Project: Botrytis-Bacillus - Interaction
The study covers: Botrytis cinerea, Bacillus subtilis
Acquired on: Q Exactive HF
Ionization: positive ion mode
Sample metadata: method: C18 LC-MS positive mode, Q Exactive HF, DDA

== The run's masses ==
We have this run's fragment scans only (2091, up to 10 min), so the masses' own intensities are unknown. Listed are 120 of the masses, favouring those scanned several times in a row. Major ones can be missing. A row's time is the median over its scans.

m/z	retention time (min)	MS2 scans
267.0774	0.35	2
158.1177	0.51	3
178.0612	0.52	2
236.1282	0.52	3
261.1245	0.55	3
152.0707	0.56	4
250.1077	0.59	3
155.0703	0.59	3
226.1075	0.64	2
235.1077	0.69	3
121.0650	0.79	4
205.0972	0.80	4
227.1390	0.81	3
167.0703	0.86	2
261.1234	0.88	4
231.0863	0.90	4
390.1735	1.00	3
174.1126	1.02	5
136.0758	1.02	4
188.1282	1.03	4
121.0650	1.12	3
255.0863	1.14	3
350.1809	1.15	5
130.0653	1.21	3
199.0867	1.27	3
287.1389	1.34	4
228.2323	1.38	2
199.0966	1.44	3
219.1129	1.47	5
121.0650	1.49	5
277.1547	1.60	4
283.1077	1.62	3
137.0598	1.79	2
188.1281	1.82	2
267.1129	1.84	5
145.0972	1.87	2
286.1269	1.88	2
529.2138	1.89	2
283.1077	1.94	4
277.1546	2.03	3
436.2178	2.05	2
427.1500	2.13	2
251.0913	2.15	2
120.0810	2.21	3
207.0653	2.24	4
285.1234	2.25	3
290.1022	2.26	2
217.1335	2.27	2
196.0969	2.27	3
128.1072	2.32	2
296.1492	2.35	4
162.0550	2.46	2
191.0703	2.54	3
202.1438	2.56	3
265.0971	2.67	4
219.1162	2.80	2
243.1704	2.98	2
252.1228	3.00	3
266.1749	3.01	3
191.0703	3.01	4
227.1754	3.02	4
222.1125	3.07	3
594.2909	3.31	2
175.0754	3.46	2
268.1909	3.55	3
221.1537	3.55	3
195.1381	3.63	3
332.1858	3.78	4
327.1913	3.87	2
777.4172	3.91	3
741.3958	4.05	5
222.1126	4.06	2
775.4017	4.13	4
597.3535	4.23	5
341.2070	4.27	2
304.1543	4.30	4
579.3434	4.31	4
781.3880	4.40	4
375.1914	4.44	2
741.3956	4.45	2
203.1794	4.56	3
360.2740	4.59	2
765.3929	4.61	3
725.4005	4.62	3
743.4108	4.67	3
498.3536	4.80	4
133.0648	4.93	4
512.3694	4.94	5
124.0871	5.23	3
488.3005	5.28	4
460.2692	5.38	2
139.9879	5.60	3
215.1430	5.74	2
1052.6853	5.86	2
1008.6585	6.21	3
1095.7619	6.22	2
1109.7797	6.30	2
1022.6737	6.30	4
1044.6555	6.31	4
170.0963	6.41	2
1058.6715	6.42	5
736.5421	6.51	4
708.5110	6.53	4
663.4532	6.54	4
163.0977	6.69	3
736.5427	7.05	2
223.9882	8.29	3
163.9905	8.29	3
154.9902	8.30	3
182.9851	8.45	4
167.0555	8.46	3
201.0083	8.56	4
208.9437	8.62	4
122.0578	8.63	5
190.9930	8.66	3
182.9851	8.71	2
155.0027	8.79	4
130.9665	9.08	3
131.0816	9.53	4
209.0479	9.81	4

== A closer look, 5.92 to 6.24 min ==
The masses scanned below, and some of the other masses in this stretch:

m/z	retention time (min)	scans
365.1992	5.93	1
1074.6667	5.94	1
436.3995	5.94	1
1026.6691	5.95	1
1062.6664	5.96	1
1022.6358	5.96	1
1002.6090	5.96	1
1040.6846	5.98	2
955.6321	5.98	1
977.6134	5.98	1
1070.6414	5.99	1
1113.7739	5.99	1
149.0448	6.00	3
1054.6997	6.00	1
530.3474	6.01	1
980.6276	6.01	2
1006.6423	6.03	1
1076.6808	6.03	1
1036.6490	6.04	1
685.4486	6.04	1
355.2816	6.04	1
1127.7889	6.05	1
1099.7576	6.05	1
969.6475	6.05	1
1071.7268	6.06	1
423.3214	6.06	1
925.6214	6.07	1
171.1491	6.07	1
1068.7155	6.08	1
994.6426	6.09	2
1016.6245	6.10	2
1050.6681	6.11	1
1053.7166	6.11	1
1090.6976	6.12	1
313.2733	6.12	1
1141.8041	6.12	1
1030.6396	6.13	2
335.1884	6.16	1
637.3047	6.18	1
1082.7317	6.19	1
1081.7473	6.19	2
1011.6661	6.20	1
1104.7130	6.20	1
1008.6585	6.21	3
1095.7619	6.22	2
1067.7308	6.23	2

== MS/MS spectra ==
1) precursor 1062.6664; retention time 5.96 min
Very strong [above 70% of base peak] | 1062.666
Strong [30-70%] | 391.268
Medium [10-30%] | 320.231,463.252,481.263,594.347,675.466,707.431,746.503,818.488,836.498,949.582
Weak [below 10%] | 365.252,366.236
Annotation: Tentatively CC(C)CCCCCCCCC(O)CC(=O)NC(CCC(=O)O)C(=O)NC(CC(C)C)C(=O)NC(CC(C)C)C(=O)NC(C(=O)NC(CC(=O)O)C(=O)NC(CC(C)C)C(=O)NC(CC(C)C)C(=O)O)C(C)C or a related isomer (C52H93N7O14, [M+Na]+). Estimated probability 0.51. Class: Carboxylic acids and derivatives.
Peak assignments: 1062.666: C52H93N7NaO14+ (precursor) | 949.582: C46H82N6NaO13+ (loss of C6H11NO)

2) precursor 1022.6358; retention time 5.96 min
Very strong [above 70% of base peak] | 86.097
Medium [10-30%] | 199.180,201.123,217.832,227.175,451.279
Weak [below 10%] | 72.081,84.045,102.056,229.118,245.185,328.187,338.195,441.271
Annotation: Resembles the [M+H]+ spectrum of Surfactin A (CC(C)CCCCCCCC1CC(=O)NC(CCC(=O)O)C(=O)NC(CC(C)C)C(=O)NC(CC(C)C)C(=O)NC(C(C)C)C(=O)NC(CC(=O)O)C(=O)NC(CC(C)C)C(=O)NC(CC(C)C)C(=O)O1, m/z 1008.6591); the precursor differs by +O -H2. (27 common, 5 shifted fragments) That gives C51H87N7O14 ([M+H]+). The link is tentative.
Peak assignments: 338.195: C14H24N7O3+ | 328.187: C15H26N3O5+ | 229.118: C10H17N2O4+ | 227.175: C12H23N2O2+ | 201.123: C9H17N2O3+ | 199.180: C11H23N2O+ | 102.056: C4H8NO2+ | 86.097: C5H12N+ | 84.045: C4H6NO+

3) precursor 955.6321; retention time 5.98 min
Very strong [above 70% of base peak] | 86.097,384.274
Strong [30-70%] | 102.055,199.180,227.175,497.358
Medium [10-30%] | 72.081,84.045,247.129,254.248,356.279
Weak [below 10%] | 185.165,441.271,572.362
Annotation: Fragments with one fitting formula: 102.055 C4H8NO2+, 86.097 C5H12N+, 84.045 C4H6NO+, 72.081 C4H10N+. Commonly read as 86.097 (leucine or isoleucine immonium), 84.045 (glutamate or glutamine fragment), though other structures fit.

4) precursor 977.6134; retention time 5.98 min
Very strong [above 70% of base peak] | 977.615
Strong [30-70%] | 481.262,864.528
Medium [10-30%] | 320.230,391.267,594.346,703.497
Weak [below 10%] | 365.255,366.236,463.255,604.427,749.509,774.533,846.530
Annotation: Losses from the precursor: C8H13NO5 to 774.533.

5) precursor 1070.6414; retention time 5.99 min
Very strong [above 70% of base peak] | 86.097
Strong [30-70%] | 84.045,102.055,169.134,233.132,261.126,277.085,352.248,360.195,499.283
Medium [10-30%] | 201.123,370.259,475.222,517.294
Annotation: Likely formula C52H91N7O14S ([M+H]+, ion C52H92N7O14S+). A better scan would help confirm this. Estimated probability 0.74.
Peak assignments: 370.259: C20H36NO5+ | 277.085: C10H17N2O5S+ | 201.123: C9H17N2O3+ | 169.134: C9H17N2O+ | 102.055: C4H8NO2+ | 86.097: C5H12N+ | 84.045: C4H6NO+

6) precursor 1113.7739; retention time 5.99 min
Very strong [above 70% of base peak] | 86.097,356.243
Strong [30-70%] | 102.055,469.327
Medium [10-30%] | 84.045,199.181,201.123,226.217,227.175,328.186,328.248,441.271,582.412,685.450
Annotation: Fragments with one fitting formula: 102.055 C4H8NO2+, 86.097 C5H12N+, 84.045 C4H6NO+. Commonly read as 86.097 (leucine or isoleucine immonium), 84.045 (glutamate or glutamine fragment), though other structures fit.

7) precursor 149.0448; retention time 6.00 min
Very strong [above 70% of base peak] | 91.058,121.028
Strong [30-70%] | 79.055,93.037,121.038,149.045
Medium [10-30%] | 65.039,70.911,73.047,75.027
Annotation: Fragments with one fitting formula: 79.055 C6H7+.

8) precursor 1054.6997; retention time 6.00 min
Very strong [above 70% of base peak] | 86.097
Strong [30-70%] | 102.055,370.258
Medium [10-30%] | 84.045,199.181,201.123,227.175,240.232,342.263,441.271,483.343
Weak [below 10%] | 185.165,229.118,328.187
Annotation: Tentatively CCC(C)CCCCCCCCC(O)CC(=O)NC(CCC(=O)O)C(=O)NC(CC(C)C)C(=O)NC(CC(C)C)C(=O)NC(C(=O)NC(CC(=O)O)C(=O)NC(CC(C)C)C(=O)NC(CC(C)C)C(=O)O)C(C)C or a related isomer (C53H95N7O14, [M+H]+). Estimated probability 0.52. Class: Carboxylic acids and derivatives.
Ranked candidates for C53H95N7O14 [M+H]+: CCC(C)CCCCCCCCC(O)CC(=O)NC(CCC(=O)O)C(=O)NC(CC(C)C)C(=O)NC(CC(C)C)C(=O)NC(C(=O)NC(CC(=O)O)C(=O)NC(CC(C)C)C(=O)NC(CC(C)C)C(=O)O)C(C)C: 0.19 | CC(C)CCCCCCCCCC(O)CC(=O)NC(CCC(=O)O)C(=O)NC(CC(C)C)C(=O)NC(CC(C)C)C(=O)NC(C(=O)NC(CC(=O)O)C(=O)NC(CC(C)C)C(=O)NC(CC(C)C)C(=O)O)C(C)C: 0.12 | Gageostatin B, CCC(C)CC(C)CCCCCC(O)CC(=O)NC(CCC(=O)O)C(=O)NC(CC(C)C)C(=O)NC(CC(C)C)C(=O)NC(C(=O)NC(CC(=O)O)C(=O)NC(CC(C)C)C(=O)NC(CC(C)C)C(=O)O)C(C)C: 0.05 | other: 0.64
Peak assignments: 370.258: C20H36NO5+ | 342.263: C15H32N7O2+ | 328.187: C15H26N3O5+ | 240.232: C15H30NO+ | 229.118: C10H17N2O4+ | 227.175: C12H23N2O2+ | 201.123: C9H17N2O3+ | 199.181: C11H23N2O+ | 185.165: C10H21N2O+ | 102.055: C4H8NO2+ | 86.097: C5H12N+ | 84.045: C4H6NO+

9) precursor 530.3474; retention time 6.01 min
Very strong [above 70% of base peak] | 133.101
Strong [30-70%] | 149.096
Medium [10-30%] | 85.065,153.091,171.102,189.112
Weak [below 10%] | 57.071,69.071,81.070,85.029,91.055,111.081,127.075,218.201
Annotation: The ion is C31H48NO6+. Estimated probability 0.97. Class: Benzene and substituted derivatives.
Peak assignments: 189.112: C9H17O4+ | 171.102: C9H15O3+ | 153.091: C9H13O2+ | 149.096: C10H13O+ | 133.101: C10H13+ | 127.075: C7H11O2+ | 111.081: C7H11O+ | 91.055: C7H7+ | 85.065: C5H9O+ | 85.029: C4H5O2+ | 81.070: C6H9+ | 69.071: C5H9+ | 57.071: C4H9+

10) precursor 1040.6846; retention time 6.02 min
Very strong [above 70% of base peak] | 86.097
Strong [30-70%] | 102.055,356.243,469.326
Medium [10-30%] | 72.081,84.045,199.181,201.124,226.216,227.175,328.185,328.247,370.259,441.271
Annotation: Appears at about the same time as scan 1, and the two masses fit one molecule, C52H93N7O14, as [M+Na]+ there and [M+H]+ here. The ion is then C52H94N7O14+.
Ranked candidates for C52H93N7O14 [M+H]+: CC(C)CCCCCCCCC(O)CC(=O)NC(CCC(=O)O)C(=O)NC(CC(C)C)C(=O)NC(CC(C)C)C(=O)NC(C(=O)NC(CC(=O)O)C(=O)NC(CC(C)C)C(=O)NC(CC(C)C)C(=O)O)C(C)C: 0.14 | Gageostatin A, CCC(C)CCCCCCCC(O)CC(=O)NC(CCC(=O)O)C(=O)NC(CC(C)C)C(=O)NC(CC(C)C)C(=O)NC(C(=O)NC(CC(=O)O)C(=O)NC(CC(C)C)C(=O)NC(CC(C)C)C(=O)O)C(C)C: 0.08 | CCCCCCCCCCCC(O)CC(=O)NC(CCC(=O)O)C(=O)NC(CC(C)C)C(=O)NC(CC(C)C)C(=O)NC(C(=O)NC(CC(=O)O)C(=O)NC(CC(C)C)C(=O)NC(CC(C)C)C(=O)O)C(C)C: 0.07 | other: 0.71
Peak assignments: 370.259: C20H36NO5+ | 356.243: C19H34NO5+ | 328.247: C14H30N7O2+ | 227.175: C12H23N2O2+ | 226.216: C14H28NO+ | 201.124: C9H17N2O3+ | 199.181: C11H23N2O+ | 102.055: C4H8NO2+ | 86.097: C5H12N+ | 84.045: C4H6NO+ | 72.081: C4H10N+

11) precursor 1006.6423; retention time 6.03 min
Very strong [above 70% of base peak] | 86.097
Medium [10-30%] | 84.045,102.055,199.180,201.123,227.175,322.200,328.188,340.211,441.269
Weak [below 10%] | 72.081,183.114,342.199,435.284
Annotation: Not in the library, but it fragments like Surfactin B (CC(C)CCCCCCCCC1CC(=O)NC(CCC(=O)O)C(=O)NC(CC(C)C)C(=O)NC(CC(C)C)C(=O)NC(C(C)C)C(=O)NC(CC(=O)O)C(=O)NC(CC(C)C)C(=O)NC(CC(C)C)C(=O)O1) offset by -16.0313 = -CH4. (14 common, 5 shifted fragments) That gives C51H87N7O13 ([M+H]+). Treat the relationship as a lead only.
Peak assignments: 342.199: C11H28N5O7+ | 227.175: C12H23N2O2+ | 201.123: C9H17N2O3+ | 102.055: C4H8NO2+ | 86.097: C5H12N+ | 84.045: C4H6NO+

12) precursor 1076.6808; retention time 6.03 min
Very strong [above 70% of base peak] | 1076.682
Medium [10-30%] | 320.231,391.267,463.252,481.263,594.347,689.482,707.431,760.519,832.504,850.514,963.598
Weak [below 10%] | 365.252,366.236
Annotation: Elutes with scan 8, and together they fit one molecule, C53H95N7O14, as [M+H]+ there and [M+Na]+ here. The ion is then C53H95N7NaO14+.
Ranked candidates for C53H95N7O14 [M+Na]+: CC(C)CCCCCCCCCC(O)CC(=O)NC(CCC(=O)O)C(=O)NC(CC(C)C)C(=O)NC(CC(C)C)C(=O)NC(C(=O)NC(CC(=O)O)C(=O)NC(CC(C)C)C(=O)NC(CC(C)C)C(=O)O)C(C)C: 0.14 | CCC(C)CCCCCCCCC(O)CC(=O)NC(CCC(=O)O)C(=O)NC(CC(C)C)C(=O)NC(CC(C)C)C(=O)NC(C(=O)NC(CC(=O)O)C(=O)NC(CC(C)C)C(=O)NC(CC(C)C)C(=O)O)C(C)C: 0.13 | Gageostatin B, CCC(C)CC(C)CCCCCC(O)CC(=O)NC(CCC(=O)O)C(=O)NC(CC(C)C)C(=O)NC(CC(C)C)C(=O)NC(C(=O)NC(CC(=O)O)C(=O)NC(CC(C)C)C(=O)NC(CC(C)C)C(=O)O)C(C)C: 0.03 | other: 0.70
Peak assignments: 1076.682: C53H95N7NaO14+ (precursor) | 963.598: C47H84N6NaO13+ (loss of C6H11NO)

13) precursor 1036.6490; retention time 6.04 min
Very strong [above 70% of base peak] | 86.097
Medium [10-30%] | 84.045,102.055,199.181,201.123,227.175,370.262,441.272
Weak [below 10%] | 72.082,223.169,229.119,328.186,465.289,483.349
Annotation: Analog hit: Surfactin B | CC(C)CCCCCCCCC1CC(=O)NC(CCC(=O)O)C(=O)NC(CC(C)C)C(=O)NC(CC(C)C)C(=O)NC(C(C)C)C(=O)NC(CC(=O)O)C(=O)NC(CC(C)C)C(=O)NC(CC(C)C)C(=O)O1 | [M+H]+ | delta +13.9793 | +O -H2. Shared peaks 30, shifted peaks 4. That gives C52H89N7O14 ([M+H]+). Reads as CH2 oxidized to a carbonyl. The link is tentative.
Peak assignments: 229.119: C10H17N2O4+ | 227.175: C12H23N2O2+ | 223.169: C14H23O2+ | 201.123: C9H17N2O3+ | 199.181: C11H23N2O+ | 102.055: C4H8NO2+ | 86.097: C5H12N+ | 84.045: C4H6NO+

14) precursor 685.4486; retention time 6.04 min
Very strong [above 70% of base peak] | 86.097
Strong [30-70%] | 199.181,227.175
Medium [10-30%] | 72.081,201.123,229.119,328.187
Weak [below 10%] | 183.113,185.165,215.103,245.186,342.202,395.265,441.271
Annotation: Likely formula C33H60N6O9 ([M+H]+, ion C33H61N6O9+). Estimated probability 0.99. Class: Carboxylic acids and derivatives.
Peak assignments: 441.271: C21H37N4O6+ | 328.187: C15H26N3O5+ | 245.186: C12H25N2O3+ | 229.119: C10H17N2O4+ | 227.175: C12H23N2O2+ | 215.103: C9H15N2O4+ | 201.123: C9H17N2O3+ | 199.181: C11H23N2O+ | 185.165: C10H21N2O+ | 183.113: C9H15N2O2+ | 86.097: C5H12N+ | 72.081: C4H10N+

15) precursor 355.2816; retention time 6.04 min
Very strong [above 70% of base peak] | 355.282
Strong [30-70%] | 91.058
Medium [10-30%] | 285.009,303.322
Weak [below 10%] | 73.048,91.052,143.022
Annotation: Likely siloxane background ion. Estimated probability 0.95.

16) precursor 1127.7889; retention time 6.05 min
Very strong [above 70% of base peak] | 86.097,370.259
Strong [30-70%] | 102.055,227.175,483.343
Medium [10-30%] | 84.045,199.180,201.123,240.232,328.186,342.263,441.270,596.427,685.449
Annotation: Fragments with one fitting formula: 102.055 C4H8NO2+, 86.097 C5H12N+, 84.045 C4H6NO+. Commonly read as 86.097 (leucine or isoleucine immonium), 84.045 (glutamate or glutamine fragment), though other structures fit.

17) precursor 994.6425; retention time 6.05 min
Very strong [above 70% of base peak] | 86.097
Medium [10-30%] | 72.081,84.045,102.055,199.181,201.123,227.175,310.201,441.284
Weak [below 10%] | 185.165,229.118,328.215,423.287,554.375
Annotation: Likely formula C50H87N7O13 ([M+H]+, ion C50H88N7O13+). Estimated probability 0.96. Class: Peptidomimetics.
Ranked candidates for C50H87N7O13 [M+H]+: CCCCCCCCCC1CC(=O)NC(CCC(=O)O)C(=O)NC(CC(C)C)C(=O)NC(CC(C)C)C(=O)NC(C(C)C)C(=O)NC(CC(=O)O)C(=O)NC(CC(C)C)C(=O)NC(CC(C)C)C(=O)O1: 0.23 | Lipopeptide NO, CC(C)CCCCCCC1CC(=O)NC(CCC(=O)O)C(=O)NC(CC(C)C)C(=O)NC(CC(C)C)C(=O)NC(C(C)C)C(=O)NC(CC(=O)O)C(=O)NC(CC(C)C)C(=O)NC(CC(C)C)C(=O)O1: 0.20 | other: 0.57
Peak assignments: 554.375: C24H52N5O9+ | 441.284: C20H37N6O5+ | 328.215: C18H26N5O+ | 310.201: C17H28NO4+ | 229.118: C10H17N2O4+ | 227.175: C12H23N2O2+ | 201.123: C9H17N2O3+ | 199.181: C11H23N2O+ | 185.165: C10H21N2O+ | 102.055: C4H8NO2+ | 86.097: C5H12N+ | 84.045: C4H6NO+ | 72.081: C4H10N+

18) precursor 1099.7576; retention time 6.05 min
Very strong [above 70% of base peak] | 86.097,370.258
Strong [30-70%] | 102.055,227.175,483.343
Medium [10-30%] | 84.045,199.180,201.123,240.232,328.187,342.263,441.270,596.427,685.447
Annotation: The ion is C55H103N8O14+. Another ion of the same compound would help confirm this. Estimated probability 0.90.
Peak assignments: 342.263: C15H32N7O2+ | 328.187: C15H26N3O5+ | 240.232: C15H30NO+ | 227.175: C12H23N2O2+ | 201.123: C9H17N2O3+ | 199.180: C11H23N2O+ | 102.055: C4H8NO2+ | 86.097: C5H12N+ | 84.045: C4H6NO+

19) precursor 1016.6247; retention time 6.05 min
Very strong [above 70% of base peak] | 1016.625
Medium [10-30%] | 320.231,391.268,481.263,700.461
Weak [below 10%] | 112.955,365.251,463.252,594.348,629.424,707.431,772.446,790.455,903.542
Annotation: Comes out with scan 17, and together they fit one molecule, C50H87N7O13, as [M+H]+ there and [M+Na]+ here. Tentatively Lipopeptide NO, CC(C)CCCCCCC1CC(=O)NC(CCC(=O)O)C(=O)NC(CC(C)C)C(=O)NC(CC(C)C)C(=O)NC(C(C)C)C(=O)NC(CC(=O)O)C(=O)NC(CC(C)C)C(=O)NC(CC(C)C)C(=O)O1 or a related isomer (C50H87N7O13, [M+Na]+). Estimated probability 0.53. Class: Peptidomimetics.
Ranked candidates for C50H87N7O13 [M+Na]+: Lipopeptide NO, CC(C)CCCCCCC1CC(=O)NC(CCC(=O)O)C(=O)NC(CC(C)C)C(=O)NC(CC(C)C)C(=O)NC(C(C)C)C(=O)NC(CC(=O)O)C(=O)NC(CC(C)C)C(=O)NC(CC(C)C)C(=O)O1: 0.16 | CCCCCCCCCC1CC(=O)NC(CCC(=O)O)C(=O)NC(CC(C)C)C(=O)NC(CC(C)C)C(=O)NC(C(C)C)C(=O)NC(CC(=O)O)C(=O)NC(CC(C)C)C(=O)NC(CC(C)C)C(=O)O1: 0.09 | CCC(C)C1NC(=O)C(CC(C)C)NC(=O)C(CC(=O)O)NC(=O)C(C(C)C)NC(=O)C(CC(C)C)NC(=O)C(CC(C)C)NC(=O)C(CCC(=O)O)NC(=O)CC(CCCCCCC(C)C)OC1=O (in silico): 0.03 | other: 0.72
Peak assignments: 1016.625: C50H87N7NaO13+ (precursor) | 365.251: C14H33N6O5+

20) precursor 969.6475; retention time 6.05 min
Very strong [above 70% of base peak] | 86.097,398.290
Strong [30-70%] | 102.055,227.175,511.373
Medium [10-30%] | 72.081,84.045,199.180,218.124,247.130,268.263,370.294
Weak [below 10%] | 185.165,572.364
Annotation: Fragments with one fitting formula: 102.055 C4H8NO2+, 86.097 C5H12N+, 84.045 C4H6NO+, 72.081 C4H10N+. Commonly read as 86.097 (leucine or isoleucine immonium), 84.045 (glutamate or glutamine fragment), though other structures fit.

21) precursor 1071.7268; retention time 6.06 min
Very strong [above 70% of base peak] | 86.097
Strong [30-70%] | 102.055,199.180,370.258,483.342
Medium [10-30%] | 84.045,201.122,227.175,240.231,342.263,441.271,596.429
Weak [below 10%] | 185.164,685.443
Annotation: Appears at about the same time as scan 8, and the two masses fit one molecule, C53H95N7O14, as [M+H]+ there and [M+NH4]+ here. Tentatively CCC(C)CCCCCCCCC(O)CC(=O)NC(CCC(=O)O)C(=O)NC(CC(C)C)C(=O)NC(CC(C)C)C(=O)NC(C(=O)NC(CC(=O)O)C(=O)NC(CC(C)C)C(=O)NC(CC(C)C)C(=O)O)C(C)C or a related isomer (C53H95N7O14, [M+NH4]+). Estimated probability 0.52. Class: Carboxylic acids and derivatives.
Ranked candidates for C53H95N7O14 [M+NH4]+: CCC(C)CCCCCCCCC(O)CC(=O)NC(CCC(=O)O)C(=O)NC(CC(C)C)C(=O)NC(CC(C)C)C(=O)NC(C(=O)NC(CC(=O)O)C(=O)NC(CC(C)C)C(=O)NC(CC(C)C)C(=O)O)C(C)C: 0.20 | CC(C)CCCCCCCCCC(O)CC(=O)NC(CCC(=O)O)C(=O)NC(CC(C)C)C(=O)NC(CC(C)C)C(=O)NC(C(=O)NC(CC(=O)O)C(=O)NC(CC(C)C)C(=O)NC(CC(C)C)C(=O)O)C(C)C: 0.10 | Gageostatin B, CCC(C)CC(C)CCCCCC(O)CC(=O)NC(CCC(=O)O)C(=O)NC(CC(C)C)C(=O)NC(CC(C)C)C(=O)NC(C(=O)NC(CC(=O)O)C(=O)NC(CC(C)C)C(=O)NC(CC(C)C)C(=O)O)C(C)C: 0.05 | other: 0.65
Peak assignments: 596.429: C32H58N3O7+ | 483.342: C22H43N8O4+ | 370.258: C20H36NO5+ | 227.175: C12H23N2O2+ | 199.180: C11H23N2O+ | 185.164: C10H21N2O+ | 102.055: C4H8NO2+ | 86.097: C5H12N+ | 84.045: C4H6NO+

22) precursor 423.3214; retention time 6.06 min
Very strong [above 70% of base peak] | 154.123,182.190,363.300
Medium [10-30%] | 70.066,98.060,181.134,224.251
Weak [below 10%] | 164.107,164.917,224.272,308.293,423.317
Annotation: Best ion formula, uncertain: C24H43N2O4+. Estimated probability 0.79.
Peak assignments: 363.300: C22H39N2O2+ (loss of C2H4O2) | 182.190: C12H24N+ | 181.134: C10H17N2O+ | 164.107: C10H14NO+ | 154.123: C9H16NO+ | 98.060: C5H8NO+ | 70.066: C4H8N+

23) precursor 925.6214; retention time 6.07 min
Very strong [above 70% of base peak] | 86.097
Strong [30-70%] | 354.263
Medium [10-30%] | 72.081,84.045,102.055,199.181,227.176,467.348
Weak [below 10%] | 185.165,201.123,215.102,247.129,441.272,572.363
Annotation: Fragments with one fitting formula: 102.055 C4H8NO2+, 86.097 C5H12N+, 84.045 C4H6NO+, 72.081 C4H10N+. Commonly read as 86.097 (leucine or isoleucine immonium), though other structures fit.

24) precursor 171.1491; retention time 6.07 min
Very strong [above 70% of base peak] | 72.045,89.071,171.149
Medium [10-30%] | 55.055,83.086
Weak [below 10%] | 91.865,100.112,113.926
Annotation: Likely formula C9H18N2O ([M+H]+, ion C9H19N2O+). Estimated probability 0.90.
Ranked candidates for C9H18N2O [M+H]+: 3-Cyclohexyl-1,1-dimethylurea, CN(C)C(=O)NC1CCCCC1: 0.28 | other: 0.72
Peak assignments: 171.149: C9H19N2O+ (precursor) | 100.112: C6H14N+ (loss of C3H5NO) | 89.071: C3H9N2O+ (loss of C6H10) | 83.086: C6H11+ (loss of C3H8N2O) | 72.045: C3H6NO+ (loss of C6H13N) | 55.055: C4H7+ (loss of C5H12N2O)

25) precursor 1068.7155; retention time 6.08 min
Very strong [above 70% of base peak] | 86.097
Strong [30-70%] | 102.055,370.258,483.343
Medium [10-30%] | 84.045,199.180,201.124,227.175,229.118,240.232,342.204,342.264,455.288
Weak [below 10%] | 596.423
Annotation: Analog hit: Surfactin D | CC(C)CCCCCCCCCCC1CC(=O)NC(CCC(=O)O)C(=O)NC(CC(C)C)C(=O)NC(CC(C)C)C(=O)NC(C(C)C)C(=O)NC(CC(=O)O)C(=O)NC(CC(C)C)C(=O)NC(CC(C)C)C(=O)O1 | [M+H]+ | delta +18.0106 | +H2O. (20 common, 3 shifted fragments) Ion formula C54H98N7O14+. The scaffold is a hypothesis.
Peak assignments: 596.423: C27H58N5O9+ | 483.343: C26H47N2O6+ | 342.264: C19H36NO4+ | 229.118: C10H17N2O4+ | 227.175: C12H23N2O2+ | 201.124: C9H17N2O3+ | 199.180: C11H23N2O+ | 102.055: C4H8NO2+ | 86.097: C5H12N+ | 84.045: C4H6NO+

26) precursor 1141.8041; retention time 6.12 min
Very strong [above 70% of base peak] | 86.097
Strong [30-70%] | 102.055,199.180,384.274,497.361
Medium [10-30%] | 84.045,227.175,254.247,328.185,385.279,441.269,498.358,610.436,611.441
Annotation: Fragments with one fitting formula: 102.055 C4H8NO2+, 86.097 C5H12N+, 84.045 C4H6NO+. Commonly read as 86.097 (leucine or isoleucine immonium), 84.045 (glutamate or glutamine fragment), though other structures fit.

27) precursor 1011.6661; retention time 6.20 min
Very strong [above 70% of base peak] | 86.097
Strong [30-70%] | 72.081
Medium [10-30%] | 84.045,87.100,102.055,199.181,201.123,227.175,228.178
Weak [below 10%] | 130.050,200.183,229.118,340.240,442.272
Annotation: Likely formula C50H87N7O13 ([M+NH4]+, ion C50H91N8O13+). Estimated probability 0.90. Class: Peptidomimetics.
Ranked candidates for C50H87N7O13 [M+NH4]+: CCCCCCCCCC1CC(=O)NC(CCC(=O)O)C(=O)NC(CC(C)C)C(=O)NC(CC(C)C)C(=O)NC(C(C)C)C(=O)NC(CC(=O)O)C(=O)NC(CC(C)C)C(=O)NC(CC(C)C)C(=O)O1: 0.18 | Lipopeptide NO, CC(C)CCCCCCC1CC(=O)NC(CCC(=O)O)C(=O)NC(CC(C)C)C(=O)NC(CC(C)C)C(=O)NC(C(C)C)C(=O)NC(CC(=O)O)C(=O)NC(CC(C)C)C(=O)NC(CC(C)C)C(=O)O1: 0.11 | other: 0.71
Peak assignments: 340.240: C21H30N3O+ | 227.175: C12H23N2O2+ | 199.181: C11H23N2O+ | 130.050: C5H8NO3+ | 102.055: C4H8NO2+ | 86.097: C5H12N+ | 84.045: C4H6NO+ | 72.081: C4H10N+

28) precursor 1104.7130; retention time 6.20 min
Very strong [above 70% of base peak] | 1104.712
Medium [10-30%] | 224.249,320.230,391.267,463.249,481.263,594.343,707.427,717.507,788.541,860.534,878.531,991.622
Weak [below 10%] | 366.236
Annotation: Best ion formula, uncertain: C55H99N7NaO14+. Another ion of the same compound would help confirm this. Estimated probability 0.50.
Peak assignments: 1104.712: C55H99N7NaO14+ (precursor) | 878.531: C47H76NO14+

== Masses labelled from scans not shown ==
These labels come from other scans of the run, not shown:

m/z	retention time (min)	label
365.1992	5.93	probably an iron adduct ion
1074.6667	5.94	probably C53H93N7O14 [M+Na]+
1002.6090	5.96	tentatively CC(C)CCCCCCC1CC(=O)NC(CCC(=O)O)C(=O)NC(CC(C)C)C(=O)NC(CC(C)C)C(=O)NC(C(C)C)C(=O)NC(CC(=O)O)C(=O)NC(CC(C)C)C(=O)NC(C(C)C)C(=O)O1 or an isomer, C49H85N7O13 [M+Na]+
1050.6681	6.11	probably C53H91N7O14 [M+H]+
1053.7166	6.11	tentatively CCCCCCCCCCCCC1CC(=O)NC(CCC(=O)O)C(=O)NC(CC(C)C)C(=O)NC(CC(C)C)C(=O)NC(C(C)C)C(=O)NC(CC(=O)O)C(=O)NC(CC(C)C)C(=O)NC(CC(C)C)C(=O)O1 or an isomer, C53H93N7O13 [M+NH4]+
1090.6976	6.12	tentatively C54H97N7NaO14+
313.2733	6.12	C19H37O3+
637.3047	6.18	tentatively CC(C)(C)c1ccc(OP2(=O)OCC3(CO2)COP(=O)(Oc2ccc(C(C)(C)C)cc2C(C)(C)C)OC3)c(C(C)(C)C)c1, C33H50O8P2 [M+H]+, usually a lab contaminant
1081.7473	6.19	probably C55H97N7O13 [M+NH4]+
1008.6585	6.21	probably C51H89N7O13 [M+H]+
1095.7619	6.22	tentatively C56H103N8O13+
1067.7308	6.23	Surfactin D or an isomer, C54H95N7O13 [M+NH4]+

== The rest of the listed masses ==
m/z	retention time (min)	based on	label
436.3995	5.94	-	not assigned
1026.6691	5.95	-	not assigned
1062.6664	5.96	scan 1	tentatively CC(C)CCCCCCCCC(O)CC(=O)NC(CCC(=O)O)C(=O)NC(CC(C)C)C(=O)NC(CC(C)C)C(=O)NC(C(=O)NC(CC(=O)O)C(=O)NC(CC(C)C)C(=O)NC(CC(C)C)C(=O)O)C(C)C or an isomer, C52H93N7O14 [M+Na]+
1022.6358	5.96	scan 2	probably C51H87N7O14 [M+H]+
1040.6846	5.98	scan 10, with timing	probably [M+H]+ of the molecule that gives 1062.6664 (C52H93N7O14)
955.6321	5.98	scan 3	not assigned
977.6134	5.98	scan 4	not assigned
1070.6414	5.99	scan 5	probably C52H91N7O14S [M+H]+
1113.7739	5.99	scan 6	not assigned
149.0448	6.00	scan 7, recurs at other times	not assigned (perhaps background, or a peak's tail)
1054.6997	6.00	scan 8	tentatively CCC(C)CCCCCCCCC(O)CC(=O)NC(CCC(=O)O)C(=O)NC(CC(C)C)C(=O)NC(CC(C)C)C(=O)NC(C(=O)NC(CC(=O)O)C(=O)NC(CC(C)C)C(=O)NC(CC(C)C)C(=O)O)C(C)C or an isomer, C53H95N7O14 [M+H]+
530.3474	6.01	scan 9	C31H48NO6+
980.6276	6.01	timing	probably [M+H]+ of the molecule that gives 1002.6090 (C49H85N7O13)
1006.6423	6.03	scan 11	probably C51H87N7O13 [M+H]+
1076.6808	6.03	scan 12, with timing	probably [M+Na]+ of the molecule that gives 1054.6997 (C53H95N7O14)
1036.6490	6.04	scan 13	probably C52H89N7O14 [M+H]+
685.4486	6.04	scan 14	probably C33H60N6O9 [M+H]+
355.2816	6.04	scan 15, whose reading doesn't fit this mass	not assigned
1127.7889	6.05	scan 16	not assigned
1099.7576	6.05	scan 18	probably C55H103N8O14+
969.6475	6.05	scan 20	not assigned
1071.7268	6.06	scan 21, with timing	probably [M+NH4]+ of the molecule that gives 1054.6997 (C53H95N7O14)
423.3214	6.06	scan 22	tentatively C24H43N2O4+
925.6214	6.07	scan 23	not assigned
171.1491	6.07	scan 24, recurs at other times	probably C9H18N2O [M+H]+ (perhaps background, or a peak's tail)
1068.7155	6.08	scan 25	C54H98N7O14+
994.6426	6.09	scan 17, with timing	probably [M+H]+ of the molecule that gives 1016.6245 (tentatively Lipopeptide NO or an isomer)
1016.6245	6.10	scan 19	tentatively Lipopeptide NO or an isomer, C50H87N7O13 [M+Na]+
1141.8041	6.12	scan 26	not assigned
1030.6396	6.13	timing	probably [M+Na]+ of the molecule that gives 1008.6585 (C51H89N7O13)
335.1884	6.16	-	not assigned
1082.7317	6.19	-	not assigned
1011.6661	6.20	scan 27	probably C50H87N7O13 [M+NH4]+
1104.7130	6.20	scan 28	tentatively C55H99N7NaO14+

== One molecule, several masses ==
- At 5.96 min, 2 masses probably come from one molecule, tentatively CC(C)CCCCCCCCC(O)CC(=O)NC(CCC(=O)O)C(=O)NC(CC(C)C)C(=O)NC(CC(C)C)C(=O)NC(C(=O)NC(CC(=O)O)C(=O)NC(CC(C)C)C(=O)NC(CC(C)C)C(=O)O)C(C)C or an isomer (C52H93N7O14): 1062.6664 [M+Na]+ and 1040.6846 [M+H]+.
- At 5.96 min, 2 masses probably come from one molecule, tentatively CC(C)CCCCCCC1CC(=O)NC(CCC(=O)O)C(=O)NC(CC(C)C)C(=O)NC(CC(C)C)C(=O)NC(C(C)C)C(=O)NC(CC(=O)O)C(=O)NC(CC(C)C)C(=O)NC(C(C)C)C(=O)O1 or an isomer (C49H85N7O13): 1002.6090 [M+Na]+ and 980.6276 [M+H]+.
- At 6.00 min, 3 masses probably come from one molecule, tentatively CCC(C)CCCCCCCCC(O)CC(=O)NC(CCC(=O)O)C(=O)NC(CC(C)C)C(=O)NC(CC(C)C)C(=O)NC(C(=O)NC(CC(=O)O)C(=O)NC(CC(C)C)C(=O)NC(CC(C)C)C(=O)O)C(C)C or an isomer (C53H95N7O14): 1054.6997 [M+H]+, 1076.6808 [M+Na]+ and 1071.7268 [M+NH4]+.
- At 6.10 min, 2 masses probably come from one molecule, tentatively Lipopeptide NO or an isomer (C50H87N7O13): 1016.6245 [M+Na]+ and 994.6426 [M+H]+.
- At 6.21 min, 2 masses probably come from one molecule, C51H89N7O13: 1008.6585 [M+H]+ and 1030.6396 [M+Na]+.